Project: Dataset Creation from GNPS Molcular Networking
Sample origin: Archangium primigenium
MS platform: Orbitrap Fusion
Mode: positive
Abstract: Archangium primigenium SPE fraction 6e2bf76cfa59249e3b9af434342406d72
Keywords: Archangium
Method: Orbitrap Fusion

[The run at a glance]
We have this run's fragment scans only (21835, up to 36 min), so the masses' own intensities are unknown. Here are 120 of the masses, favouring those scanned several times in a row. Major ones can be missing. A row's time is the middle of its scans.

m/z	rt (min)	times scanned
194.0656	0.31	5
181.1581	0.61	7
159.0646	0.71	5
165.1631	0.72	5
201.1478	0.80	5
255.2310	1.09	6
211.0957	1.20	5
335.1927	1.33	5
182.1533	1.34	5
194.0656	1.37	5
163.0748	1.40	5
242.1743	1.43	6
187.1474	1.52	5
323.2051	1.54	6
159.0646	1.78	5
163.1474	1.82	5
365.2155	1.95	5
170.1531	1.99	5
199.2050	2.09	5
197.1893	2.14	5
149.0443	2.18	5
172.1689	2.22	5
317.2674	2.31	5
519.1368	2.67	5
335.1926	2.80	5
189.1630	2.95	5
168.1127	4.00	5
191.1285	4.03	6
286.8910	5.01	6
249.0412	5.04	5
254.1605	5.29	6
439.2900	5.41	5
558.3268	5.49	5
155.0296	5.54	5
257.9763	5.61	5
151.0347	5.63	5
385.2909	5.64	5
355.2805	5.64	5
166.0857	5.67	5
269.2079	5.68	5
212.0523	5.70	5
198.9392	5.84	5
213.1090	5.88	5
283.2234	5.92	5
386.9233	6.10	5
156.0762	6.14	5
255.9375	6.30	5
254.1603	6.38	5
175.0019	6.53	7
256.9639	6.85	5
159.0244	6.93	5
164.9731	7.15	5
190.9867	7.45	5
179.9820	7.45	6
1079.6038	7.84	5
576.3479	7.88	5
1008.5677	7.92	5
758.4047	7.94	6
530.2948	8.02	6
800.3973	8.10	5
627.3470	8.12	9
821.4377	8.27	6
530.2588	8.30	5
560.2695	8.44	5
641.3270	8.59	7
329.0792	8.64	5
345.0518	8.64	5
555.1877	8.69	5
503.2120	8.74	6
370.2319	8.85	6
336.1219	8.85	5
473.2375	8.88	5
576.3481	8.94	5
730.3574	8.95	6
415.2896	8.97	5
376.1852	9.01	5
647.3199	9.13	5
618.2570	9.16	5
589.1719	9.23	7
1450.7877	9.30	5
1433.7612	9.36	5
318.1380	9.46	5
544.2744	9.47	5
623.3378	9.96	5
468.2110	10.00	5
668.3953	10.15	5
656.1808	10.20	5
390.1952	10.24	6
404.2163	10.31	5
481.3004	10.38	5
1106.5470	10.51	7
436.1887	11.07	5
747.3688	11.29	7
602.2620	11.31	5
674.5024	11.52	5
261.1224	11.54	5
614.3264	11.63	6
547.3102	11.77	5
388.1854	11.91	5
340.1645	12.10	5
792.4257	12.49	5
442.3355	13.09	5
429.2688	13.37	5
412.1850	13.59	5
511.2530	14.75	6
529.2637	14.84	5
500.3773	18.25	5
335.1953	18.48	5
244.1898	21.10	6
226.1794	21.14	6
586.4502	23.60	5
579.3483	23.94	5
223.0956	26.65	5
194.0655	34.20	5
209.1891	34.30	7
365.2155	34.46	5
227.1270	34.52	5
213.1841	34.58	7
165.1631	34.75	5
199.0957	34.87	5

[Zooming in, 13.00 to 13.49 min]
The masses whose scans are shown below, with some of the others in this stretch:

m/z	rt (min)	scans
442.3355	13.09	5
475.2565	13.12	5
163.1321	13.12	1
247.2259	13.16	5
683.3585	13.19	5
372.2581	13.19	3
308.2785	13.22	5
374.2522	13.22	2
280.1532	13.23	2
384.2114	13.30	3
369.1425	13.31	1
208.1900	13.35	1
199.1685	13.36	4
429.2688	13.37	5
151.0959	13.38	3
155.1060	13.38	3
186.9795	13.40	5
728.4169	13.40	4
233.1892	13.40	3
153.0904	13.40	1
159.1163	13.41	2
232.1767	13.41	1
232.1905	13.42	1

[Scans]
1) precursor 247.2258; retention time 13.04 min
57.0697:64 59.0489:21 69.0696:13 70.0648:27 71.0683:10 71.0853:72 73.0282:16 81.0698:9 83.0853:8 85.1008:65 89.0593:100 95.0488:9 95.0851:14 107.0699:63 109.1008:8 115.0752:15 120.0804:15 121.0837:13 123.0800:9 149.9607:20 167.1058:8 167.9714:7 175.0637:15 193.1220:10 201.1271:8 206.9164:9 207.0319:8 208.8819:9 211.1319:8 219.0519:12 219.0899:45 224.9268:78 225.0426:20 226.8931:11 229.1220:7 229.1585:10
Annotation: Small ions: 107.0699 C4H11O3+, 89.0593 C4H9O2+, 85.1008 C6H13+, 71.0853 C5H11+, 57.0697 C4H9+.

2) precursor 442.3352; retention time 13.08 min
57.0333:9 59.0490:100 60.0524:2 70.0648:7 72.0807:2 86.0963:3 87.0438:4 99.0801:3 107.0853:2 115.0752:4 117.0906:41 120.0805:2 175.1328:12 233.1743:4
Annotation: Tentatively PPG (7), CC(O)COC(C)COC(C)COC(C)COC(C)COC(C)COC(C)CO (C21H44O8, [M+NH4]+). Confidence 0.56. Likely class: Organooxygen compounds.
Chance of each structure for C21H44O8 [M+NH4]+:
  PPG (7), CC(O)COC(C)COC(C)COC(C)COC(C)COC(C)COC(C)CO (56%)
  CC(O)COCC(C)OCC(C)OCC(C)OCC(C)OCC(C)OCC(C)O (3%)
  none of these (41%)

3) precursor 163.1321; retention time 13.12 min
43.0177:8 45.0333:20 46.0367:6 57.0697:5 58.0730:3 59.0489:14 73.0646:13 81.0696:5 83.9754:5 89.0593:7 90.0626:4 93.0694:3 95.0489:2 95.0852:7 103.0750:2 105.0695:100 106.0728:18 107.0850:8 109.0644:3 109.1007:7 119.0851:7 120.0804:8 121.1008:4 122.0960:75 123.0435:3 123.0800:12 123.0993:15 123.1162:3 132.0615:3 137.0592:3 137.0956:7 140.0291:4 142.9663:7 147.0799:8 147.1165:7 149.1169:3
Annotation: Ion formula probably C8H19O3+. Much of the strong signal is not assigned to this ion.

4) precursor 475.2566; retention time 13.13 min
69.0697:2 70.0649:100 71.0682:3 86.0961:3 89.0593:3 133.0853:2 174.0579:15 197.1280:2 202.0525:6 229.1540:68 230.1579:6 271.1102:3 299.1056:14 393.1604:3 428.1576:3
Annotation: Ion formula probably C21H39N4O6S+. Confidence 0.50.

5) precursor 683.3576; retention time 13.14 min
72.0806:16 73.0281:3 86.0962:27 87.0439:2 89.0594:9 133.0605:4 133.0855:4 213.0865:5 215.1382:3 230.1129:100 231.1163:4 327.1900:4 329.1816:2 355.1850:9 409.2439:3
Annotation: Ion C31H51N6O11+, likely [M+H]+ of C31H50N6O11; structure open. Confidence 0.83.

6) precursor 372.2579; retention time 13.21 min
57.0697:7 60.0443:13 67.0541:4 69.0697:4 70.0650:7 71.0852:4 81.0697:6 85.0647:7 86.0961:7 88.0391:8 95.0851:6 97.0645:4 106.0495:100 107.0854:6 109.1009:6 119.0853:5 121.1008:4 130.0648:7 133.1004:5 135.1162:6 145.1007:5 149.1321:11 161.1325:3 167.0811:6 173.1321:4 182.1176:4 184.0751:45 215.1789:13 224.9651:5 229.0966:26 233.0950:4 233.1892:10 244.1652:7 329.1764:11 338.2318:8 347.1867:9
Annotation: Small ions: 149.1321 C11H17+, 130.0648 C9H8N+, 106.0495 C3H8NO3+, 88.0391 C3H6NO2+, 60.0443 C2H6NO+.

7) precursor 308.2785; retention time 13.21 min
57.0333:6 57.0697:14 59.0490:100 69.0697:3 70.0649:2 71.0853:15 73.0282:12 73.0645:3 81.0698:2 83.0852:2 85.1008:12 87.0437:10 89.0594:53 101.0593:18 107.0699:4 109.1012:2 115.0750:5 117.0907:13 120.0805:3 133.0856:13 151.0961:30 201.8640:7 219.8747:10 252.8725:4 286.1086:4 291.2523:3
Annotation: Tentatively 2-[2-(2-decoxyethoxy)ethoxy]ethanol, CCCCCCCCCCOCCOCCOCCO or a related isomer (C16H34O4, [M+NH4]+). Confidence 0.51. Likely class: Organooxygen compounds.
Chance of each structure for C16H34O4 [M+NH4]+:
  2-[2-(2-decoxyethoxy)ethoxy]ethanol, CCCCCCCCCCOCCOCCOCCO (14%)
  none of these (86%)

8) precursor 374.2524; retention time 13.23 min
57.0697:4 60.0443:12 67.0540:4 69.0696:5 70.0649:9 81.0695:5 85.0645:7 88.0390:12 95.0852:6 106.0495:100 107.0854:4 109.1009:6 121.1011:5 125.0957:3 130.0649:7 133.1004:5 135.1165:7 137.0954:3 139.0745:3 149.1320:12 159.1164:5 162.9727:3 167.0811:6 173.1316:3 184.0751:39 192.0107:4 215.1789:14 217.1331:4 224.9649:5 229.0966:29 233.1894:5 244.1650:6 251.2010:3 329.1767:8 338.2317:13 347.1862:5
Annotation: Losses from the precursor: 2 H2O to 338.2317. Small ions: 149.1320 C11H17+, 106.0495 C3H8NO3+, 88.0390 C3H6NO2+, 70.0649 C4H8N+, 60.0443 C2H6NO+. Candidate ion formulas, none certain: C19H36NO6+ 0.68. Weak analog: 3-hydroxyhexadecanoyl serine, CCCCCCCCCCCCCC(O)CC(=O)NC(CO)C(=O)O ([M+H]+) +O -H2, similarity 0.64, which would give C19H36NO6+.

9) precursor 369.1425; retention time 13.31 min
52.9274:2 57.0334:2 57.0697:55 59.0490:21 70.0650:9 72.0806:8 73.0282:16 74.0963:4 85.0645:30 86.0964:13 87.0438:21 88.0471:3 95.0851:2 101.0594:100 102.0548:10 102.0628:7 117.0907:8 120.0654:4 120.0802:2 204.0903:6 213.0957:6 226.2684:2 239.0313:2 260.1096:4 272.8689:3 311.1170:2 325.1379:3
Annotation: Small ions: 101.0594 C5H9O2+, 87.0438 C4H7O2+, 85.0645 C5H9O+, 59.0490 C3H7O+, 57.0697 C4H9+. Candidate ion formulas, none certain: C20H21N2O5+ 0.16; C12H25N4O7S+ 0.08.

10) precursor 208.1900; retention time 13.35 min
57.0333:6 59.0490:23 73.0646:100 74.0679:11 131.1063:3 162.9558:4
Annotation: Ion C10H26NO3+, likely [M+NH4]+ of C10H22O3; structure open. Confidence 0.89. Likely class: Organooxygen compounds.

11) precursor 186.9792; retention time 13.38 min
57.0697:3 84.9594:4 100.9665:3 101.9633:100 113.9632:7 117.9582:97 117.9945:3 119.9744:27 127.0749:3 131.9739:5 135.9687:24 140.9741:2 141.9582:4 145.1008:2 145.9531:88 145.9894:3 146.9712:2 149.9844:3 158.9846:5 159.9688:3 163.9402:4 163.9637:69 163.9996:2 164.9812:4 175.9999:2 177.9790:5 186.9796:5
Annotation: Reads as inorganic or metal-containing ion. Confidence 0.80.

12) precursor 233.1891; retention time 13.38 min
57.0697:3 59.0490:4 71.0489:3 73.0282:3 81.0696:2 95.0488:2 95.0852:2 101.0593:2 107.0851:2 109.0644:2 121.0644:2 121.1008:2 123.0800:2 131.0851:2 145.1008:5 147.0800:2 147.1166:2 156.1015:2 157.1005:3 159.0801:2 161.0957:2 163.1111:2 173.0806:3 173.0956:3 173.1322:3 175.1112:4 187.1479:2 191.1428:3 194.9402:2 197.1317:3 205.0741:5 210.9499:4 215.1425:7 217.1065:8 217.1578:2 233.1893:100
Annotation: Losses from the precursor: C3H6 to 191.1428, C2H6O to 187.1479. Ion formula probably C16H25O+. The call may need more than this one scan. Confidence 0.84.

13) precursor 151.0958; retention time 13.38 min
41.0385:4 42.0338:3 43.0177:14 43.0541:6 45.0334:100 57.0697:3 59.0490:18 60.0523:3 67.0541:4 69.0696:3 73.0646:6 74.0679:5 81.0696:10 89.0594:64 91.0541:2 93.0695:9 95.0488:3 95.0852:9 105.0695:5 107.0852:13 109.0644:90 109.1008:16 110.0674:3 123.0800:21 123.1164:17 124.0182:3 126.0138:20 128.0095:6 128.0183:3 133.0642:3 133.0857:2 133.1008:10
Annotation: Ion C6H15O4+, likely [M+H]+ of C6H14O4; structure open.

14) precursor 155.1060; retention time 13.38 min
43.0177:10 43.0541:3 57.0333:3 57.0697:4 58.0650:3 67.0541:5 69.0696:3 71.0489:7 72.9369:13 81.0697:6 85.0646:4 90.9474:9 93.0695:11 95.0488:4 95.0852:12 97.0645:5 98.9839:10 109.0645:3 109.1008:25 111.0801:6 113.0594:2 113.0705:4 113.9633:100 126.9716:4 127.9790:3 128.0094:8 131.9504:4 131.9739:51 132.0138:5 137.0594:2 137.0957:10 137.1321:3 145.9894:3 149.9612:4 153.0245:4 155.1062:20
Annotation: Losses from the precursor: CH2O2 to 109.1008, C2H4O2 to 95.0852. Ion C9H15O2+, likely [M+H]+ of C9H14O2; structure open. Much of the strong signal is not assigned to this ion.

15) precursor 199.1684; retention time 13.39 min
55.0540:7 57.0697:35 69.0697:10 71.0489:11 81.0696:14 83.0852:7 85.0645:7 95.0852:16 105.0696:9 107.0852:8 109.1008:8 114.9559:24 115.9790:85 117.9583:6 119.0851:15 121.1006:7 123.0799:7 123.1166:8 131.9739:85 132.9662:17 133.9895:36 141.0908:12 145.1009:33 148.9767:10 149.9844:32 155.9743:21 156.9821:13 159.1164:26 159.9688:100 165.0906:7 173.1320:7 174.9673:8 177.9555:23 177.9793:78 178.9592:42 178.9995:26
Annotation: Ion C12H23O2+, likely [M+H]+ of C12H22O2; structure open. Much of the strong signal is not assigned to this ion.

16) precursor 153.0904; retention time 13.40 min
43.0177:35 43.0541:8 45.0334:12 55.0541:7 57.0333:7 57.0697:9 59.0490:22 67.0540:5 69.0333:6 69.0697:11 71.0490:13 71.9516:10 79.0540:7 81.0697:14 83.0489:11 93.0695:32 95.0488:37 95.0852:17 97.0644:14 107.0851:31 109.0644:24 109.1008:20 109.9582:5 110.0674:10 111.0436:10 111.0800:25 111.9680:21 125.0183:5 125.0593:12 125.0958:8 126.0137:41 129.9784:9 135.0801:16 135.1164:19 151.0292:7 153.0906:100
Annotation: Losses from the precursor: C2H2O to 111.0800, CO2 to 109.1008, CH2O2 to 107.0851, C2H4O2 to 93.0695. Ion C9H13O2+, likely [M+H]+ of C9H12O2; structure open. Confidence 0.94.

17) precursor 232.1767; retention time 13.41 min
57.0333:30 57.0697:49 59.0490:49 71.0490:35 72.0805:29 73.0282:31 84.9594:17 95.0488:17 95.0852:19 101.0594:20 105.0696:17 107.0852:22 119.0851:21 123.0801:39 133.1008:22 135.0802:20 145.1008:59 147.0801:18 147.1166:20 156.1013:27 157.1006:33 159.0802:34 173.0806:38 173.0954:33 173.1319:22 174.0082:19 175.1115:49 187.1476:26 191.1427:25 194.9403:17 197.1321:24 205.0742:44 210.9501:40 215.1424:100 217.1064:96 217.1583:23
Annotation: Small ions: 107.0852 C8H11+, 95.0852 C7H11+, 72.0805 C4H10N+, 57.0697 C4H9+.

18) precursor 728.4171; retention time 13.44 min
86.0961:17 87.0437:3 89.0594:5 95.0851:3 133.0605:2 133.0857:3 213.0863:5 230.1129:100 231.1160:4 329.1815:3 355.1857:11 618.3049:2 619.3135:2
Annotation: Small ions: 89.0594 C4H9O2+, 86.0961 C5H12N+.

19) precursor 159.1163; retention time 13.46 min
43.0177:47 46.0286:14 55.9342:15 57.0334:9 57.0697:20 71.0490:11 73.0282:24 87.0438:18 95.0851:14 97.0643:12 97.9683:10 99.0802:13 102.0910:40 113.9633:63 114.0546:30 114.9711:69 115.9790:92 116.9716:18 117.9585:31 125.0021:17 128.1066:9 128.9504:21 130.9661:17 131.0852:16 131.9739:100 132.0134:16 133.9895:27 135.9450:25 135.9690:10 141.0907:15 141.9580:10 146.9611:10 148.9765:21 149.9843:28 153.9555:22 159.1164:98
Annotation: Losses from the precursor: C2H4 to 131.0852. Ion formula probably C12H15+. Another ion of the same compound would help confirm this. Much of the strong signal is not assigned to this ion.

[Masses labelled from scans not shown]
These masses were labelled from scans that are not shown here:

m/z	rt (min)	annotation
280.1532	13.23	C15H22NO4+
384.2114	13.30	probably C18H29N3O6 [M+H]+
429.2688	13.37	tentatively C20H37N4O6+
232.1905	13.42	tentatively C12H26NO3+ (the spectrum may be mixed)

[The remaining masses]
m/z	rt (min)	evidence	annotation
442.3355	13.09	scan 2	tentatively PPG (7), C21H44O8 [M+NH4]+, usually a lab contaminant
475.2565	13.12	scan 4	tentatively C21H39N4O6S+
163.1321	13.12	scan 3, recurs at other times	tentatively C8H19O3+ (the spectrum may be mixed) (perhaps background, or a peak's tail)
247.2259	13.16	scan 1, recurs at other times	unknown (perhaps background, or a peak's tail)
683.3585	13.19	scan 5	probably C31H50N6O11 [M+H]+
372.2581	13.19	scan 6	unknown
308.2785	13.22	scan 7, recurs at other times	tentatively 2-[2-(2-decoxyethoxy)ethoxy]ethanol or an isomer, C16H34O4 [M+NH4]+, usually a lab contaminant (perhaps background, or a peak's tail)
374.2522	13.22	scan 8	unknown
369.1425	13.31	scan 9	unknown
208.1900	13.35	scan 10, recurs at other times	probably C10H22O3 [M+NH4]+ (perhaps background, or a peak's tail)
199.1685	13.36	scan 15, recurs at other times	probably C12H22O2 [M+H]+ (the spectrum may be mixed) (perhaps background, or a peak's tail)
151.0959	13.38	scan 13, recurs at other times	probably C6H14O4 [M+H]+ (perhaps background, or a peak's tail)
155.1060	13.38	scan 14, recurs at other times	probably C9H14O2 [M+H]+ (the spectrum may be mixed) (perhaps background, or a peak's tail)
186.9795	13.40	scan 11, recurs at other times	probably an inorganic or metal-containing ion (perhaps background, or a peak's tail)
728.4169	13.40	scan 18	unknown
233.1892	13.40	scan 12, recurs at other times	tentatively C16H25O+ (perhaps background, or a peak's tail)
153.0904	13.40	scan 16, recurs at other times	probably C9H12O2 [M+H]+ (perhaps background, or a peak's tail)
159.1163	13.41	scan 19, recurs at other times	tentatively C12H15+ (the spectrum may be mixed) (perhaps background, or a peak's tail)
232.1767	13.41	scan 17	unknown